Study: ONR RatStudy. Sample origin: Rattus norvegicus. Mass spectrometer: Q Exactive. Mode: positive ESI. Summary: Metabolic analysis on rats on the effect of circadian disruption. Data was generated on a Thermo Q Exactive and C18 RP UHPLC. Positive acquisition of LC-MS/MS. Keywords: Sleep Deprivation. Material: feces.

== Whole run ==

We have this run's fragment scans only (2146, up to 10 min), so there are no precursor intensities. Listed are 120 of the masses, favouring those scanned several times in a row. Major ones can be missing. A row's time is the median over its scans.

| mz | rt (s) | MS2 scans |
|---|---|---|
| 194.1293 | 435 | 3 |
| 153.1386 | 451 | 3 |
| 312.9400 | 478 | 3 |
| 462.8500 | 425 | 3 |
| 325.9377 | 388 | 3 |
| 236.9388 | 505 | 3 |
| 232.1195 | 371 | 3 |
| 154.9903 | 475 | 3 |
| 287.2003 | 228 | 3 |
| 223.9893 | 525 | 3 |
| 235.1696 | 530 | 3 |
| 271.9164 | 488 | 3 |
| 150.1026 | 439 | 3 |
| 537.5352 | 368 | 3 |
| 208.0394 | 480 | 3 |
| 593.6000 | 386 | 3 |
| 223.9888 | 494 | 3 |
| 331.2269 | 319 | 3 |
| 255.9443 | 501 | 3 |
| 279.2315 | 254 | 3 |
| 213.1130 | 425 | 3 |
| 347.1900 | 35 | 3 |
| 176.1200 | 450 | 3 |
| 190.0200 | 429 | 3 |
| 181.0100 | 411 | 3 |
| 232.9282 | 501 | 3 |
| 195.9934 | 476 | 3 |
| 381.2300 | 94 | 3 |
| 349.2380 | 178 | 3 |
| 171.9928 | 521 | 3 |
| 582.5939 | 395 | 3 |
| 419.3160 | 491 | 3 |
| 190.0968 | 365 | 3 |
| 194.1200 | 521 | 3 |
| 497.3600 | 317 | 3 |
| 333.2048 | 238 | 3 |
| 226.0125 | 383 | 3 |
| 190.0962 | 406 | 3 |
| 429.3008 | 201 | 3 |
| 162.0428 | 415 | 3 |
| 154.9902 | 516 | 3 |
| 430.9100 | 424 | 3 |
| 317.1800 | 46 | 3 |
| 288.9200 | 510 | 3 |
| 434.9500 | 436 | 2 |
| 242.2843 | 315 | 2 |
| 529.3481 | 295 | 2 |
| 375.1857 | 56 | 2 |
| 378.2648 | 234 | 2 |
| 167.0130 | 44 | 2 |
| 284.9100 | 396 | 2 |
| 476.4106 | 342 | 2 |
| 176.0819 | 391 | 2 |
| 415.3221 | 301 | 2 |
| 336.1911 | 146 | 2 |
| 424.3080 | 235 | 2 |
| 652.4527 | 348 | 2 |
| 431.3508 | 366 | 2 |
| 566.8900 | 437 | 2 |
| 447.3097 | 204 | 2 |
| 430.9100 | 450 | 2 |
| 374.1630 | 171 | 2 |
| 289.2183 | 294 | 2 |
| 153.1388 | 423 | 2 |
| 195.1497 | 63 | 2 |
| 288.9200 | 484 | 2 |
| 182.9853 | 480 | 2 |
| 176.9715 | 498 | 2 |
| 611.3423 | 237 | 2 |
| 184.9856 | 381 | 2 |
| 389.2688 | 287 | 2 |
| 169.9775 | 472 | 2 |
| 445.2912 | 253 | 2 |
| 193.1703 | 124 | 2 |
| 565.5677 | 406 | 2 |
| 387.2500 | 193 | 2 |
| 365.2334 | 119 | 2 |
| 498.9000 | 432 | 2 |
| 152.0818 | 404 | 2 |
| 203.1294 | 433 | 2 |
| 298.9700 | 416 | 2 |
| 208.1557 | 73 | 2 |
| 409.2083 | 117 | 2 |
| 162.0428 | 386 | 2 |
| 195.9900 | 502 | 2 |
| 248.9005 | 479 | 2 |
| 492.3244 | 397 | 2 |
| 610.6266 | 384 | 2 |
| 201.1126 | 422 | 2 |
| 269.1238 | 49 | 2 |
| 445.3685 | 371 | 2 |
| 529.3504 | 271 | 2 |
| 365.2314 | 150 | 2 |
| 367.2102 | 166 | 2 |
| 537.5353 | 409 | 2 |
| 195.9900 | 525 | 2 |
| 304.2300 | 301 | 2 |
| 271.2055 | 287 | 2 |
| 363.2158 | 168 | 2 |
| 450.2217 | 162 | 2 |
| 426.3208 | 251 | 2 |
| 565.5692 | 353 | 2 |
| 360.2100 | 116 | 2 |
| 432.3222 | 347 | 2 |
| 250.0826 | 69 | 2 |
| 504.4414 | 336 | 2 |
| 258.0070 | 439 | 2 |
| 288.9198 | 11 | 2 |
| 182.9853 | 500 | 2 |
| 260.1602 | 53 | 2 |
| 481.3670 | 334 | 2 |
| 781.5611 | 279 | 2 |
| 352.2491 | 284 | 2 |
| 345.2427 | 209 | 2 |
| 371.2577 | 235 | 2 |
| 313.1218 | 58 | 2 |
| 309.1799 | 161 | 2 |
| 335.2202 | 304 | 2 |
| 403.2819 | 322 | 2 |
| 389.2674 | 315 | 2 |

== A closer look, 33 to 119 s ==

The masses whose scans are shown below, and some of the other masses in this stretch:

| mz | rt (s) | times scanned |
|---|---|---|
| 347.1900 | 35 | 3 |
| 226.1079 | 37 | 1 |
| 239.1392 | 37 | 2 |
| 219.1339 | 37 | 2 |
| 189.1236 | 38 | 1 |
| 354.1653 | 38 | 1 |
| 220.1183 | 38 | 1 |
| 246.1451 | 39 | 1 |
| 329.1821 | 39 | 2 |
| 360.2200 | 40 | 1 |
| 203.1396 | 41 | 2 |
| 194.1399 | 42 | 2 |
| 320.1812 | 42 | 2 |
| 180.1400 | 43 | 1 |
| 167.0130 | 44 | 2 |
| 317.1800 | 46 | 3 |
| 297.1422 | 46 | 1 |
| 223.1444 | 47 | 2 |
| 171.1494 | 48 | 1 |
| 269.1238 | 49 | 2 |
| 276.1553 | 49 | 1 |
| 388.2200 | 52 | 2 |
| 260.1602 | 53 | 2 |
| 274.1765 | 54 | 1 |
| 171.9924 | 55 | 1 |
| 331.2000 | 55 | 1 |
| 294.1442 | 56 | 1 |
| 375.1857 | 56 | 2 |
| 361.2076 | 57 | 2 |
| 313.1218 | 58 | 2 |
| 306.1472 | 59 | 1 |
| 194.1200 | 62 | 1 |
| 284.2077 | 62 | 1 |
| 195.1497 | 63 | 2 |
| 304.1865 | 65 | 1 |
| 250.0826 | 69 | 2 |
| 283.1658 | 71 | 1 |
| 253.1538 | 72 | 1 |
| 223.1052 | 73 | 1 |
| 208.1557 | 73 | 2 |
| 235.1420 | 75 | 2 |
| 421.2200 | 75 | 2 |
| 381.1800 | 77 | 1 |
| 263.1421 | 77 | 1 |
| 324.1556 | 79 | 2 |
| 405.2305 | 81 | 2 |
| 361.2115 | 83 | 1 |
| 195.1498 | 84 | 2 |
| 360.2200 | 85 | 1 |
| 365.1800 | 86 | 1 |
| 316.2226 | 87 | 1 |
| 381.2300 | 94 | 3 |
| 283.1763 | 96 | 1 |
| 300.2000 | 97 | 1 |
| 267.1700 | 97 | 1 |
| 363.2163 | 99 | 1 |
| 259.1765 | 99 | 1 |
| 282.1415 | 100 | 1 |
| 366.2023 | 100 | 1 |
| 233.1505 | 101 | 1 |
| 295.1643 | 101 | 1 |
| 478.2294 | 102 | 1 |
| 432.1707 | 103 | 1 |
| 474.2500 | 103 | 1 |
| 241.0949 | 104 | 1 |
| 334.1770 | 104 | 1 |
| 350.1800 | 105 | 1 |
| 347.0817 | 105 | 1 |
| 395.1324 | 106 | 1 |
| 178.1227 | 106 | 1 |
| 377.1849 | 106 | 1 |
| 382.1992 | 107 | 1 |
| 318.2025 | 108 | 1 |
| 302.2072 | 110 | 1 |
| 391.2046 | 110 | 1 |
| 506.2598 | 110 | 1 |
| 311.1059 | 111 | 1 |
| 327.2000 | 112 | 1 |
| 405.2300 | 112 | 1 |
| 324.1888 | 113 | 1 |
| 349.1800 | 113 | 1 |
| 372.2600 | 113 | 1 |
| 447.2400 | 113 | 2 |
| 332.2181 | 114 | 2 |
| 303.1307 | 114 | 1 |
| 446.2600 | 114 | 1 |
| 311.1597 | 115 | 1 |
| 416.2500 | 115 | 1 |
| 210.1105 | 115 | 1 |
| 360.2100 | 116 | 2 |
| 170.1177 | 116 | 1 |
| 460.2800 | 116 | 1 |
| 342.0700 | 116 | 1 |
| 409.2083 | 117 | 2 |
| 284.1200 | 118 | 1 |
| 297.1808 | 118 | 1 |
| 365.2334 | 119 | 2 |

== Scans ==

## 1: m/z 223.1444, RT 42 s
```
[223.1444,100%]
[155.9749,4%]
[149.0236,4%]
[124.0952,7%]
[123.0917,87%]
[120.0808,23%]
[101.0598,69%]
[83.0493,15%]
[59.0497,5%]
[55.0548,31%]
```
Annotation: Composition C12H19N2O2+; not identified further.
Fragment ions: 223.1444 C12H19N2O2+ precursor; 123.0917 C7H11N2+; 120.0808 C8H10N+; 101.0598 C5H9O2+; 83.0493 C5H7O+; 59.0497 C3H7O+; 55.0548 C4H7+

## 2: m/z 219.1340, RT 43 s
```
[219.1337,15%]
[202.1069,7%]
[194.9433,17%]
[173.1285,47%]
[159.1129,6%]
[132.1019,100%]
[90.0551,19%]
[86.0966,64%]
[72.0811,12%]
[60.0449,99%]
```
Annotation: C9H18N2O4, seen as [M+H]+. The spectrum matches Serylleucine, CC(C)CC(NC(=O)C(N)CO)C(=O)O (MSI level 2). Ambiguous: Ser-Ile (CCC(C)C(NC(=O)C(N)CO)C(=O)O) fits too.
Fragment ions: 219.1337 C9H19N2O4+ precursor; 202.1069 C9H16NO4+ (loss of NH3); 173.1285 C8H17N2O2+ (loss of CH2O2); 132.1019 C6H14NO2+ (loss of C3H5NO2); 90.0551 C3H8NO2+; 86.0966 C5H12N+; 72.0811 C4H10N+; 60.0449 C2H6NO+

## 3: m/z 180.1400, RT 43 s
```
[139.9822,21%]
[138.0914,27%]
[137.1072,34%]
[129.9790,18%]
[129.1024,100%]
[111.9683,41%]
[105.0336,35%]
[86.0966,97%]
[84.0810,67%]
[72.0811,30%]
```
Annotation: By mass alone: 86.0966 C5H12N+, 84.0810 C5H10N+, 72.0811 C4H10N+. Often a marker: 86.0966 (leucine or isoleucine immonium), 84.0810 (lysine or pipecolate immonium); isomers are possible.

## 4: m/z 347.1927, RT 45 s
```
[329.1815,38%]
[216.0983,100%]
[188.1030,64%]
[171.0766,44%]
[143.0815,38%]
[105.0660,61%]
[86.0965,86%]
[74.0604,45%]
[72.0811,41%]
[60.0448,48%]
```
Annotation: Ion C14H27N4O6+, likely [M+H]+ of C14H26N4O6; structure open.
Fragment ions: 329.1815 C14H25N4O5+ (loss of H2O); 216.0983 C8H14N3O4+; 188.1030 C7H14N3O3+; 171.0766 C7H11N2O3+; 143.0815 C6H11N2O2+; 105.0660 C3H9N2O2+; 86.0965 C5H12N+; 74.0604 C3H8NO+; 72.0811 C4H10N+; 60.0448 C2H6NO+

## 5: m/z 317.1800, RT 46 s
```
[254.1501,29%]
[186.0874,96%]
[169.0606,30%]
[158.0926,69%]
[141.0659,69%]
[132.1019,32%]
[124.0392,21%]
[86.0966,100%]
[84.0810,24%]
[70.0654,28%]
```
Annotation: Ion C13H25N4O5+, likely [M+H]+ of C13H24N4O5; structure open.
Fragment ions: 254.1501 C12H20N3O3+ (loss of CH5NO2); 186.0874 C7H12N3O3+; 169.0606 C7H9N2O3+; 158.0926 C6H12N3O2+; 141.0659 C6H9N2O2+; 132.1019 C6H14NO2+; 124.0392 C6H6NO2+; 86.0966 C5H12N+; 84.0810 C5H10N+; 70.0654 C4H8N+
Ranked candidates for C13H24N4O5 [M+H]+: Asn-Ala-Ile, CCC(C)C(NC(=O)C(C)NC(=O)C(N)CC(N)=O)C(=O)O: 0.11; Asn-Ala-Leu, CC(C)CC(NC(=O)C(C)NC(=O)C(N)CC(N)=O)C(=O)O: 0.11; other: 0.78

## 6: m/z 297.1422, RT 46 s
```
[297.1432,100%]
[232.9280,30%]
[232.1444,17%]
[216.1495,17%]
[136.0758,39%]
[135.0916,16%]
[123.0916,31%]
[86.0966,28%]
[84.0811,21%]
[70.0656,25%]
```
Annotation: By mass alone: 135.0916 C8H11N2+, 123.0916 C7H11N2+, 86.0966 C5H12N+, 84.0811 C5H10N+, 70.0656 C4H8N+. Often a marker: 86.0966 (leucine or isoleucine immonium), 84.0811 (lysine or pipecolate immonium), 70.0656 (proline immonium); isomers are possible.

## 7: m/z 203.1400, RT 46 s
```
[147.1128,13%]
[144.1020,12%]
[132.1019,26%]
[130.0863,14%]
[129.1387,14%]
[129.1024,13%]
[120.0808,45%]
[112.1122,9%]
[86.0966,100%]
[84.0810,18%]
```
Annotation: Ion C9H19N2O3+, likely [M+H]+ of C9H18N2O3; structure open.
Fragment ions: 147.1128 C6H15N2O2+ (loss of C3H4O); 144.1020 C7H14NO2+ (loss of C2H5NO); 132.1019 C6H14NO2+ (loss of C3H5NO); 130.0863 C6H12NO2+ (loss of C3H7NO); 129.1387 C7H17N2+ (loss of C2H2O3); 129.1024 C6H13N2O+ (loss of C3H6O2); 120.0808 C8H10N+; 112.1122 C7H14N+ (loss of C2H5NO3); 86.0966 C5H12N+; 84.0810 C5H10N+
Ranked candidates for C9H18N2O3 [M+H]+: Ala-Ile, CCC(C)C(NC(=O)C(C)N)C(=O)O: 0.13; Ala-Leu, CC(C)CC(NC(=O)C(C)N)C(=O)O: 0.04; other: 0.83

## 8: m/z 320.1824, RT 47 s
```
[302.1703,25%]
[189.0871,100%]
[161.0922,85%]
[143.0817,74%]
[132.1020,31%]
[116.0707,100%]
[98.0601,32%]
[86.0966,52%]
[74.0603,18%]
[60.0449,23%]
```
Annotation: Ion C13H26N3O6+, likely [M+H]+ of C13H25N3O6; structure open. Class: Carboxylic acids and derivatives.
Fragment ions: 302.1703 C13H24N3O5+ (loss of H2O); 189.0871 C7H13N2O4+; 161.0922 C6H13N2O3+; 143.0817 C6H11N2O2+; 132.1020 C6H14NO2+; 116.0707 C5H10NO2+; 98.0601 C5H8NO+; 86.0966 C5H12N+; 74.0603 C3H8NO+; 60.0449 C2H6NO+
Ranked candidates for C13H25N3O6 [M+H]+: Ser-Thr-Ile, CCC(C)C(NC(=O)C(NC(=O)C(N)CO)C(C)O)C(=O)O: 0.11; Ser-Thr-Leu, CC(C)CC(NC(=O)C(NC(=O)C(N)CO)C(C)O)C(=O)O: 0.09; other: 0.80

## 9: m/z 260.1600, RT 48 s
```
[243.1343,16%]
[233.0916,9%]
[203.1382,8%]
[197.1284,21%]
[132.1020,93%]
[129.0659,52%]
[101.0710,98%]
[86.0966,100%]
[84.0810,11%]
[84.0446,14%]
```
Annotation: Ion C11H22N3O4+, likely [M+H]+ of C11H21N3O4; structure open.
Fragment ions: 243.1343 C11H19N2O4+ (loss of NH3); 203.1382 C9H19N2O3+ (loss of C2H3NO); 197.1284 C10H17N2O2+ (loss of CH5NO2); 132.1020 C6H14NO2+; 129.0659 C5H9N2O2+; 101.0710 C4H9N2O+; 86.0966 C5H12N+; 84.0810 C5H10N+; 84.0446 C4H6NO+

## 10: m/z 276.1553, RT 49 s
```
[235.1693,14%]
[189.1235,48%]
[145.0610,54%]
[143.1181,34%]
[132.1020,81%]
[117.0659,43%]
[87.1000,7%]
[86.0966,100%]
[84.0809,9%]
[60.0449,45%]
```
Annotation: Ion C11H22N3O5+, likely [M+H]+ of C11H21N3O5; structure open. Class: Carboxylic acids and derivatives.
Fragment ions: 189.1235 C8H17N2O3+ (loss of C3H5NO2); 145.0610 C5H9N2O3+; 143.1181 C7H15N2O+; 132.1020 C6H14NO2+; 117.0659 C4H9N2O2+; 86.0966 C5H12N+; 84.0809 C5H10N+; 60.0449 C2H6NO+
Ranked candidates for C11H21N3O5 [M+H]+: Ser-Gly-Leu, CC(C)CC(NC(=O)CNC(=O)C(N)CO)C(=O)O: 0.45; Ser-Gly-Ile, CCC(C)C(NC(=O)CNC(=O)C(N)CO)C(=O)O: 0.05; other: 0.50

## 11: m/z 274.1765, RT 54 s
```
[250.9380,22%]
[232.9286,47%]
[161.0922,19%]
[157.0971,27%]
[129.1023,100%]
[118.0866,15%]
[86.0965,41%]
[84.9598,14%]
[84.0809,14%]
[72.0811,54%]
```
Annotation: Ion C12H24N3O4+, likely [M+H]+ of C12H23N3O4; structure open.
Fragment ions: 161.0922 C6H13N2O3+; 157.0971 C7H13N2O2+; 129.1023 C6H13N2O+; 118.0866 C5H12NO2+; 86.0965 C5H12N+; 84.0809 C5H10N+; 72.0811 C4H10N+
Ranked candidates for C12H23N3O4 [M+H]+: Gly-Val-Val, CC(C)C(NC(=O)C(NC(=O)CN)C(C)C)C(=O)O: 0.06; Ala-Ala-Ile, CCC(C)C(NC(=O)C(C)NC(=O)C(C)N)C(=O)O: 0.04; other: 0.90

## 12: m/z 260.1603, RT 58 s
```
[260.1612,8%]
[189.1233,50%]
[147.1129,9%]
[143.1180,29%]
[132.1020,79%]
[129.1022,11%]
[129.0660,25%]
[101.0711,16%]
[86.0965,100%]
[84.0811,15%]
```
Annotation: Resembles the [M+H]+ spectrum of Gly-Ile (CCC(C)C(NC(=O)CN)C(=O)O, m/z 189.1234); the precursor differs by +C3H5NO. (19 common, 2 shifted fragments) Formula C11H21N3O4, [M+H]+. Treat the relationship as a lead only.
Fragment ions: 260.1612 C11H22N3O4+ precursor; 189.1233 C8H17N2O3+ (loss of C3H5NO); 143.1180 C7H15N2O+; 132.1020 C6H14NO2+; 129.1022 C6H13N2O+; 86.0965 C5H12N+; 84.0811 C5H10N+

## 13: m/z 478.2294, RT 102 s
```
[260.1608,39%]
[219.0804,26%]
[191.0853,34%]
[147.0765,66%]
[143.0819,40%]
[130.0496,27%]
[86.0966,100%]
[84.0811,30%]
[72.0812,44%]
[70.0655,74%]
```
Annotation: Ion C19H36N5O7S+, likely [M+H]+ of C19H35N5O7S; structure open. This scan alone may not settle the call.
Fragment ions: 260.1608 C11H22N3O4+; 147.0765 C5H11N2O3+; 143.0819 C6H11N2O2+; 130.0496 C5H8NO3+; 86.0966 C5H12N+; 84.0811 C5H10N+; 72.0812 C4H10N+; 70.0655 C4H8N+

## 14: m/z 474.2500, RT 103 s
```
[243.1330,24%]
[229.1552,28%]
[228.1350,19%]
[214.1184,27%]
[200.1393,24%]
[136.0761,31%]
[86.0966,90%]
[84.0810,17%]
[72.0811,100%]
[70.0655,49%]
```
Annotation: By mass alone: 86.0966 C5H12N+, 84.0810 C5H10N+, 72.0811 C4H10N+, 70.0655 C4H8N+. Often a marker: 86.0966 (leucine or isoleucine immonium), 84.0810 (lysine or pipecolate immonium), 70.0655 (proline immonium); isomers are possible.

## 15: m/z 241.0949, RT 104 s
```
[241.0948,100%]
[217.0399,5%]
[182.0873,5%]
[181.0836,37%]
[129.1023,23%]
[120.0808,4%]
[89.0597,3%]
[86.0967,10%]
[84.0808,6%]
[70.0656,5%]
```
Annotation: By mass alone: 120.0808 C8H10N+, 89.0597 C4H9O2+, 86.0967 C5H12N+, 84.0808 C5H10N+, 70.0656 C4H8N+. Often a marker: 86.0967 (leucine or isoleucine immonium), 84.0808 (lysine or pipecolate immonium); isomers are possible.

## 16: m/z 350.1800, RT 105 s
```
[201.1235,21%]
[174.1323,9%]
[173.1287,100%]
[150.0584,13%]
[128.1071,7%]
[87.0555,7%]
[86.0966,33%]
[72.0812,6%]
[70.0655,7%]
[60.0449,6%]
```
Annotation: By mass alone: 87.0555 C3H7N2O+, 86.0966 C5H12N+, 72.0812 C4H10N+, 70.0655 C4H8N+, 60.0449 C2H6NO+. Often a marker: 86.0966 (leucine or isoleucine immonium); isomers are possible.

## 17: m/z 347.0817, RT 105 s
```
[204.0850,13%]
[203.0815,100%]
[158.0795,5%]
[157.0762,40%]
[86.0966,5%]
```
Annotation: By mass alone: 157.0762 C10H9N2+, 86.0966 C5H12N+. Formula candidates: C15H15N4O4S+ 0.28.

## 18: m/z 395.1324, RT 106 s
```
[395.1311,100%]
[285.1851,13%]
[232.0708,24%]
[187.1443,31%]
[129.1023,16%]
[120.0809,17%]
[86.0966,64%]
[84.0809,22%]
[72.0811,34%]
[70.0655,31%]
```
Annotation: By mass alone: 120.0809 C8H10N+, 86.0966 C5H12N+, 84.0809 C5H10N+, 72.0811 C4H10N+, 70.0655 C4H8N+. Often a marker: 120.0809 (phenylalanine immonium), 86.0966 (leucine or isoleucine immonium), 84.0809 (lysine or pipecolate immonium); isomers are possible.

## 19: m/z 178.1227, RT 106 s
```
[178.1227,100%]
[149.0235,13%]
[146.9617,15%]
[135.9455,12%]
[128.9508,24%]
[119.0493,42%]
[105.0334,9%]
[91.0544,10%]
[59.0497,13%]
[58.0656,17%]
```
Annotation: Tentatively trimethyl(phenacyl)azanium, C[N+](C)(C)CC(=O)c1ccccc1 (C11H16NO, [M]+).

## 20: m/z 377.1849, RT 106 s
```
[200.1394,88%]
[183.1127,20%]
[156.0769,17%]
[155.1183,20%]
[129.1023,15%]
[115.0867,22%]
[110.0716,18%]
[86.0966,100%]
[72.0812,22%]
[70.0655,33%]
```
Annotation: [M+H]+ of C15H28N4O5S; a weak lead is Ile-Asn-Met, CCC(C)C(N)C(=O)NC(CC(N)=O)C(=O)NC(CCSC)C(=O)O or something close to it. Class: Polypeptides.
Fragment ions: 200.1394 C9H18N3O2+; 183.1127 C9H15N2O2+; 156.0769 C6H10N3O2+; 155.1183 C8H15N2O+; 129.1023 C6H13N2O+; 115.0867 C5H11N2O+; 110.0716 C5H8N3+; 86.0966 C5H12N+; 72.0812 C4H10N+; 70.0655 C4H8N+

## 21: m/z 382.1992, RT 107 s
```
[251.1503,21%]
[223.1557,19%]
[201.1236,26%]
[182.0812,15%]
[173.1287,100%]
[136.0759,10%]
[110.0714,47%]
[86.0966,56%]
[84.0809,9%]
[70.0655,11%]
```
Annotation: Ion C18H28N3O6+, likely [M+H]+ of C18H27N3O6; structure open.
Fragment ions: 251.1503 C11H23O6+; 223.1557 C10H23O5+; 201.1236 C9H17N2O3+; 182.0812 C9H12NO3+; 173.1287 C8H17N2O2+; 136.0759 C8H10NO+; 110.0714 C5H8N3+; 86.0966 C5H12N+; 84.0809 C5H10N+; 70.0655 C4H8N+

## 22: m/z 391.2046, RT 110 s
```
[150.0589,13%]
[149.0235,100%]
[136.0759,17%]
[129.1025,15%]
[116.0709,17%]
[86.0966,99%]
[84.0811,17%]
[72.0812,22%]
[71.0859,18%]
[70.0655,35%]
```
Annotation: By mass alone: 116.0709 C5H10NO2+, 86.0966 C5H12N+, 84.0811 C5H10N+, 72.0812 C4H10N+, 71.0859 C5H11+, 70.0655 C4H8N+. Often a marker: 86.0966 (leucine or isoleucine immonium), 84.0811 (lysine or pipecolate immonium), 70.0655 (proline immonium); isomers are possible.

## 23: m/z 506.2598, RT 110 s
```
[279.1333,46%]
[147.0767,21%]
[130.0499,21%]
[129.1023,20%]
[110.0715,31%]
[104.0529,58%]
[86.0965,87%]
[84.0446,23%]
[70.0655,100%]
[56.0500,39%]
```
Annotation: Ion C24H36N5O7+, likely [M+H]+ of C24H35N5O7; structure open. This scan alone may not settle the call.
Fragment ions: 279.1333 C14H19N2O4+; 147.0767 C5H11N2O3+; 130.0499 C5H8NO3+; 129.1023 C6H13N2O+; 110.0715 C5H8N3+; 86.0965 C5H12N+; 84.0446 C4H6NO+; 70.0655 C4H8N+; 56.0500 C3H6N+

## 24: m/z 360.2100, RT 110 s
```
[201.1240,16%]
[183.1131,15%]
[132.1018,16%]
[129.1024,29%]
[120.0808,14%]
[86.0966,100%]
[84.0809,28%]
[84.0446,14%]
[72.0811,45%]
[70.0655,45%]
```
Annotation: Ion C16H30N3O6+, likely [M+H]+ of C16H29N3O6; structure open. This scan alone may not settle the call.
Fragment ions: 201.1240 C9H17N2O3+; 183.1131 C9H15N2O2+; 132.1018 C6H14NO2+; 129.1024 C6H13N2O+; 120.0808 C8H10N+; 86.0966 C5H12N+; 84.0809 C5H10N+; 84.0446 C4H6NO+; 72.0811 C4H10N+; 70.0655 C4H8N+
Ranked candidates for C16H29N3O6 [M+H]+: Glu-Val-Leu, CC(C)CC(NC(=O)C(NC(=O)C(N)CCC(=O)O)C(C)C)C(=O)O: 0.26; Glu-Val-Ile, CCC(C)C(NC(=O)C(NC(=O)C(N)CCC(=O)O)C(C)C)C(=O)O: 0.04; other: 0.70

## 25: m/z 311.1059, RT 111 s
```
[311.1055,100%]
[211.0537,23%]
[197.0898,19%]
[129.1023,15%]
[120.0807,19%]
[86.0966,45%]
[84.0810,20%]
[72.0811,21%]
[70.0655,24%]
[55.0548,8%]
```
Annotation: By mass alone: 120.0807 C8H10N+, 86.0966 C5H12N+, 84.0810 C5H10N+, 72.0811 C4H10N+, 70.0655 C4H8N+, 55.0548 C4H7+. Often a marker: 120.0807 (phenylalanine immonium), 86.0966 (leucine or isoleucine immonium), 84.0810 (lysine or pipecolate immonium); isomers are possible. Formula candidates: C14H19N2O4S+ 0.30.

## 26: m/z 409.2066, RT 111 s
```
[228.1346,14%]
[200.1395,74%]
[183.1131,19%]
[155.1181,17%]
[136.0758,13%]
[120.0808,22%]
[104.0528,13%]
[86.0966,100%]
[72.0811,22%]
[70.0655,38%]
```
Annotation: [M+H]+ of C19H28N4O6; a weak lead is Asn-Ile-Tyr, CCC(C)C(NC(=O)C(N)CC(N)=O)C(=O)NC(Cc1ccc(O)cc1)C(=O)O or something close to it.
Fragment ions: 228.1346 C10H18N3O3+; 200.1395 C9H18N3O2+; 183.1131 C9H15N2O2+; 155.1181 C8H15N2O+; 136.0758 C8H10NO+; 120.0808 C8H10N+; 86.0966 C5H12N+; 72.0811 C4H10N+; 70.0655 C4H8N+
Ranked candidates for C19H28N4O6 [M+H]+: Asn-Ile-Tyr, CCC(C)C(NC(=O)C(N)CC(N)=O)C(=O)NC(Cc1ccc(O)cc1)C(=O)O: 0.18; Asn-Leu-Tyr, CC(C)CC(NC(=O)C(N)CC(N)=O)C(=O)NC(Cc1ccc(O)cc1)C(=O)O: 0.04; Ile-Asn-Tyr, CCC(C)C(N)C(=O)NC(CC(N)=O)C(=O)NC(Cc1ccc(O)cc1)C(=O)O: 0.04; other: 0.74

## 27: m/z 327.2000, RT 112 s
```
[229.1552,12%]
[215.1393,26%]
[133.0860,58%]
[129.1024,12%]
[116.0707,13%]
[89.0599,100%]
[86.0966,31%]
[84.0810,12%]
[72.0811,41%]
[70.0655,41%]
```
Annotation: By mass alone: 116.0707 C5H10NO2+, 89.0599 C4H9O2+, 86.0966 C5H12N+, 84.0810 C5H10N+, 72.0811 C4H10N+, 70.0655 C4H8N+. Often a marker: 89.0599 (polyethylene glycol unit), 86.0966 (leucine or isoleucine immonium), 70.0655 (proline immonium); isomers are possible.

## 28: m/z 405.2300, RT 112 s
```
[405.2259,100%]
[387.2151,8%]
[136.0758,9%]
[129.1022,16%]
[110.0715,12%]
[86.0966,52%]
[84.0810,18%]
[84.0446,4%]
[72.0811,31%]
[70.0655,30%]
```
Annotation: By mass alone: 86.0966 C5H12N+, 84.0810 C5H10N+, 84.0446 C4H6NO+, 72.0811 C4H10N+, 70.0655 C4H8N+. Often a marker: 86.0966 (leucine or isoleucine immonium), 84.0810 (lysine or pipecolate immonium), 70.0655 (proline immonium); isomers are possible.

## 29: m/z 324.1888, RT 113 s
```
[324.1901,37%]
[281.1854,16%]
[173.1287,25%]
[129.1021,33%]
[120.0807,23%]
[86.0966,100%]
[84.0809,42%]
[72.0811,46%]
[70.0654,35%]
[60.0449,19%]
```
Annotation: Appears at about the same time as scan 24, and the two masses fit one molecule, C16H29N3O6, as [M+H]+ there and [M+H-2H2O]+ here. Going by this scan only: Ion C14H27N3NaO4+, likely [M+Na]+ of C14H27N3O4; structure open.
Fragment ions: 324.1901 C14H27N3NaO4+ precursor; 281.1854 C13H26N2NaO3+ (loss of HNCO); 173.1287 C8H17N2O2+; 129.1021 C6H13N2O+; 120.0807 C8H10N+; 86.0966 C5H12N+; 84.0809 C5H10N+; 72.0811 C4H10N+; 70.0654 C4H8N+; 60.0449 C2H6NO+

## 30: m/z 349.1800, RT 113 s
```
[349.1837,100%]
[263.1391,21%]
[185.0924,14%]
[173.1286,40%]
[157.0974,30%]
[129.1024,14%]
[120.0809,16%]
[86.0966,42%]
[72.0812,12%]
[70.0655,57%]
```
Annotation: By mass alone: 120.0809 C8H10N+, 86.0966 C5H12N+, 72.0812 C4H10N+, 70.0655 C4H8N+. Often a marker: 120.0809 (phenylalanine immonium), 86.0966 (leucine or isoleucine immonium), 70.0655 (proline immonium); isomers are possible. Formula candidates: C15H29N2O5S+ 0.12.

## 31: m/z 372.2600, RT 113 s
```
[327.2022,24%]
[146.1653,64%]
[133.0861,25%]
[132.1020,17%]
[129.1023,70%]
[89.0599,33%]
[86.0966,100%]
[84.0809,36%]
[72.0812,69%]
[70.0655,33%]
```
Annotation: Composition C16H38NO8+; not identified further. This scan alone may not settle the call.
Fragment ions: 327.2022 C14H31O8+ (loss of C2H7N); 133.0861 C6H13O3+; 89.0599 C4H9O2+

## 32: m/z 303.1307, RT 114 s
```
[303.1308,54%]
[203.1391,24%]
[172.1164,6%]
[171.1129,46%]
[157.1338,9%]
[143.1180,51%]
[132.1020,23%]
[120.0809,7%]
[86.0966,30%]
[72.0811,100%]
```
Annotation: By mass alone: 120.0809 C8H10N+, 86.0966 C5H12N+, 72.0811 C4H10N+. Often a marker: 86.0966 (leucine or isoleucine immonium); isomers are possible.

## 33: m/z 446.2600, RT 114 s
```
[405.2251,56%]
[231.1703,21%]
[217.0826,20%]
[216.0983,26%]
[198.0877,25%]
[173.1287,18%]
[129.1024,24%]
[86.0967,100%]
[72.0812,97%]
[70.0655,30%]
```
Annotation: Ion formula probably C19H36N5O7+.
Fragment ions: 231.1703 C11H23N2O3+; 217.0826 C8H13N2O5+; 216.0983 C8H14N3O4+; 198.0877 C8H12N3O3+; 173.1287 C8H17N2O2+; 129.1024 C6H13N2O+; 86.0967 C5H12N+; 72.0812 C4H10N+; 70.0655 C4H8N+

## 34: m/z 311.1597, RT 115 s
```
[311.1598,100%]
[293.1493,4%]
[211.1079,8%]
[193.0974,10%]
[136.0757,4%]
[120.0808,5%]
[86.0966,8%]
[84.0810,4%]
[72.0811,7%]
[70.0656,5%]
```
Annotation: Ion formula probably C15H23N2O5+. This scan alone may not settle the call.
Fragment ions: 311.1598 C15H23N2O5+ precursor; 293.1493 C15H21N2O4+ (loss of H2O); 211.1079 C10H15N2O3+; 193.0974 C10H13N2O2+; 136.0757 C8H10NO+; 120.0808 C8H10N+; 86.0966 C5H12N+; 84.0810 C5H10N+; 72.0811 C4H10N+; 70.0656 C4H8N+

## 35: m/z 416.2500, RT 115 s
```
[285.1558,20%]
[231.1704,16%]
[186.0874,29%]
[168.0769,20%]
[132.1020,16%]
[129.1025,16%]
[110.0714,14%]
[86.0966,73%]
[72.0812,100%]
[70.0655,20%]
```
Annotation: Ion C18H34N5O6+, likely [M+H]+ of C18H33N5O6; structure open.
Fragment ions: 285.1558 C12H21N4O4+; 231.1704 C11H23N2O3+; 186.0874 C7H12N3O3+; 168.0769 C7H10N3O2+; 132.1020 C6H14NO2+; 129.1025 C6H13N2O+; 110.0714 C5H8N3+; 86.0966 C5H12N+; 72.0812 C4H10N+; 70.0655 C4H8N+

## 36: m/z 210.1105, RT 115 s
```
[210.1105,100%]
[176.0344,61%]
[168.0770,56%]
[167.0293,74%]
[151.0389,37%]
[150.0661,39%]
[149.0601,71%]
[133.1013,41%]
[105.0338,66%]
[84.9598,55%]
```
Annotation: Composition C9H17NNaO3+; not identified further. Another ion of the same compound would help confirm this. Some main peaks are unassigned, so the spectrum may be mixed.

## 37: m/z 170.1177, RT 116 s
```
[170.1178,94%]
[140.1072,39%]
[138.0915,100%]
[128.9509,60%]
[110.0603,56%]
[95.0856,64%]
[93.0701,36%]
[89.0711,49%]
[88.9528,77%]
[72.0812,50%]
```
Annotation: Ion C9H16NO2+, likely [M+H]+ of C9H15NO2; structure open.
Fragment ions: 170.1178 C9H16NO2+ precursor; 140.1072 C8H14NO+ (loss of CH2O); 138.0915 C8H12NO+ (loss of CH4O); 110.0603 C6H8NO+ (loss of C3H8O); 95.0856 C7H11+ (loss of C2H5NO2); 93.0701 C7H9+ (loss of C2H7NO2); 72.0812 C4H10N+ (loss of C5H6O2)

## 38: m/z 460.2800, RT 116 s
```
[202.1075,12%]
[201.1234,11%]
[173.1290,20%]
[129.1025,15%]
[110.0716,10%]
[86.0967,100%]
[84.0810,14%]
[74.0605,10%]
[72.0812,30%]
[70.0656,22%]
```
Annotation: Ion C20H38N5O7+, likely [M+H]+ of C20H37N5O7; structure open. This scan alone may not settle the call.
Fragment ions: 202.1075 C9H16NO4+; 201.1234 C9H17N2O3+; 173.1290 C8H17N2O2+; 129.1025 C6H13N2O+; 110.0716 C5H8N3+; 86.0967 C5H12N+; 84.0810 C5H10N+; 74.0605 C3H8NO+; 72.0812 C4H10N+; 70.0656 C4H8N+

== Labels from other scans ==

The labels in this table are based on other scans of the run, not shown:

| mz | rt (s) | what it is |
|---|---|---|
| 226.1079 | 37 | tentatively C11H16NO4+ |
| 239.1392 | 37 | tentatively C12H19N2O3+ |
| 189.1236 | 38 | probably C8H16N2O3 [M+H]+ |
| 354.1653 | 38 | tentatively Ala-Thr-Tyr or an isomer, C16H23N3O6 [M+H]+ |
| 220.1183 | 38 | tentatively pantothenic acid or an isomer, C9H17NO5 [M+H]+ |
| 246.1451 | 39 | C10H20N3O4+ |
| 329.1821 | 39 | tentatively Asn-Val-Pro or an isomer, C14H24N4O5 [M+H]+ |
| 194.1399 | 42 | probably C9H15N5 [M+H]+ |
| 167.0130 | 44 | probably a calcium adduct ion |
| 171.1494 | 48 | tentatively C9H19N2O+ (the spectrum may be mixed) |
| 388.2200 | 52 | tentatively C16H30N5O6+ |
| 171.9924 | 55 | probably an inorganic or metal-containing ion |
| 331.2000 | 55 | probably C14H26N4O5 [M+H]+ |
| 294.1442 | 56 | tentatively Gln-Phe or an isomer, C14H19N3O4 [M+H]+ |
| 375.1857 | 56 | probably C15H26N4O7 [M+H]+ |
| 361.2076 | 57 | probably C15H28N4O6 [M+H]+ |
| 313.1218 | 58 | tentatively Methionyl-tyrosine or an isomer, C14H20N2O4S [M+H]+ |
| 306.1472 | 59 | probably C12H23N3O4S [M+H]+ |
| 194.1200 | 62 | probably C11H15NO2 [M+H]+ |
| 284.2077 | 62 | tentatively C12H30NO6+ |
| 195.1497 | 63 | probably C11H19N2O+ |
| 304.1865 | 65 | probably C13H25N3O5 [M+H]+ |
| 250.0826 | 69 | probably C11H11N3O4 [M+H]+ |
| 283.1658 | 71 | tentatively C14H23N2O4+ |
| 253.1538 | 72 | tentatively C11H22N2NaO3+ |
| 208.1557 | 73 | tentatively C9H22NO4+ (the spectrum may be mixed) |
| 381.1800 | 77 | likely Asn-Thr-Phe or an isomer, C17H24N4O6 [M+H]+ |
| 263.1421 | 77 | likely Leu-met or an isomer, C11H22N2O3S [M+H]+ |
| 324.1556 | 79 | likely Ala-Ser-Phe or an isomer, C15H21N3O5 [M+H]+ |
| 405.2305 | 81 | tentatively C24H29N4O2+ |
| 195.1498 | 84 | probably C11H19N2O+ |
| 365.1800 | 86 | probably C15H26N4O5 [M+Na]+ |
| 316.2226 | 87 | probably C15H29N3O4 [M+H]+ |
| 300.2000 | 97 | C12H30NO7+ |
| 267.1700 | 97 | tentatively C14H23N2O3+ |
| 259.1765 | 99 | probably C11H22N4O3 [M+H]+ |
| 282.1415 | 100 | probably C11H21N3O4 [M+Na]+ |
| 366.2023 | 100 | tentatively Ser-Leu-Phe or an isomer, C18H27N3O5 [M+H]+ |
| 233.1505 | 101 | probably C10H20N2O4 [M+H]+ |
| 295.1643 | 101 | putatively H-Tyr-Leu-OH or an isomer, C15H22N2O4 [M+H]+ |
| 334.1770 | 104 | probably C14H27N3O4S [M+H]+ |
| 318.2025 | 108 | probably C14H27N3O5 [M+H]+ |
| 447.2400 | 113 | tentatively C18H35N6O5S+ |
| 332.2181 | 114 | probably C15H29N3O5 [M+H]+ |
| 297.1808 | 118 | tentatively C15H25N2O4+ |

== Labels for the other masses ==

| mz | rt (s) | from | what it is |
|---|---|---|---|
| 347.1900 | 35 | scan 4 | probably C14H26N4O6 [M+H]+ |
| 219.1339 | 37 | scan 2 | putatively Serylleucine or an isomer, C9H18N2O4 [M+H]+ |
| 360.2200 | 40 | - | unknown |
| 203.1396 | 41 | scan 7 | probably C9H18N2O3 [M+H]+ |
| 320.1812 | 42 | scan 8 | probably C13H25N3O6 [M+H]+ |
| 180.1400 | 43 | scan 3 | unknown |
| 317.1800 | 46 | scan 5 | probably C13H24N4O5 [M+H]+ |
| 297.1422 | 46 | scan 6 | unknown |
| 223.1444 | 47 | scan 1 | C12H19N2O2+ |
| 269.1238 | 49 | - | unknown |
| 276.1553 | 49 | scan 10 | probably C11H21N3O5 [M+H]+ |
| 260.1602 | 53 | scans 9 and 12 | probably C11H21N3O4 [M+H]+ |
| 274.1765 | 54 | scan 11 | probably C12H23N3O4 [M+H]+ |
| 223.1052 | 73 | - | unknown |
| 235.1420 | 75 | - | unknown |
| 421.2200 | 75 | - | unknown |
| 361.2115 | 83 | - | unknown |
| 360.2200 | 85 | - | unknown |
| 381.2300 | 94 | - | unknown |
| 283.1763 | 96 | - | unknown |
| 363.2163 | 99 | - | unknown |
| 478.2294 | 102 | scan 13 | probably C19H35N5O7S [M+H]+ |
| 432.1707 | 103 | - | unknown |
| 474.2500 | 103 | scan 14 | unknown |
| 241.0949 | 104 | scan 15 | unknown |
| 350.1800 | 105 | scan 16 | unknown |
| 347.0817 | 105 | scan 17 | unknown |
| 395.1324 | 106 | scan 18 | unknown |
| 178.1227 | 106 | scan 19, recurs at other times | tentatively trimethyl(phenacyl)azanium, C11H16NO [M]+ (perhaps background, or a peak's tail) |
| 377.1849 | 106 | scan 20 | tentatively Ile-Asn-Met or an isomer, C15H28N4O5S [M+H]+ |
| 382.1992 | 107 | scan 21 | probably C18H27N3O6 [M+H]+ |
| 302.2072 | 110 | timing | probably [M+H]+ of the molecule that gives 324.1888 (C14H27N3O4) |
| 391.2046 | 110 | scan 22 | unknown |
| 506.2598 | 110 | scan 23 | probably C24H35N5O7 [M+H]+ |
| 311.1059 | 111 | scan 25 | unknown |
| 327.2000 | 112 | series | likely a PEG-type polymer or detergent, in a series 44.026 Da apart in neutral mass |
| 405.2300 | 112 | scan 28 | unknown |
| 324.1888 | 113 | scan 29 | probably C14H27N3O4 [M+Na]+ |
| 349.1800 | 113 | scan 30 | unknown |
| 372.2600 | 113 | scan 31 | probably C16H38NO8+ |
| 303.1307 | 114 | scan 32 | unknown |
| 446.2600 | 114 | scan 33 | tentatively C19H36N5O7+ |
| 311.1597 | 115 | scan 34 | tentatively C15H23N2O5+ |
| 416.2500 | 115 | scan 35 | probably C18H33N5O6 [M+H]+ |
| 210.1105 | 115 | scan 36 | probably C9H17NNaO3+ (the spectrum may be mixed) |
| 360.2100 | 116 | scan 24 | probably C16H29N3O6 [M+H]+ |
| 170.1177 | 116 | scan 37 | probably C9H15NO2 [M+H]+ |
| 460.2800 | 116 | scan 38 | probably C20H37N5O7 [M+H]+ |
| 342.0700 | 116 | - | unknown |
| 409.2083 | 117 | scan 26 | tentatively Asn-Ile-Tyr or an isomer, C19H28N4O6 [M+H]+ |
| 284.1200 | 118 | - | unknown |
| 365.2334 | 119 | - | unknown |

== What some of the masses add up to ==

- At 113 s, 2 masses probably come from one molecule, C14H27N3O4: 324.1888 [M+Na]+ and 302.2072 [M+H]+.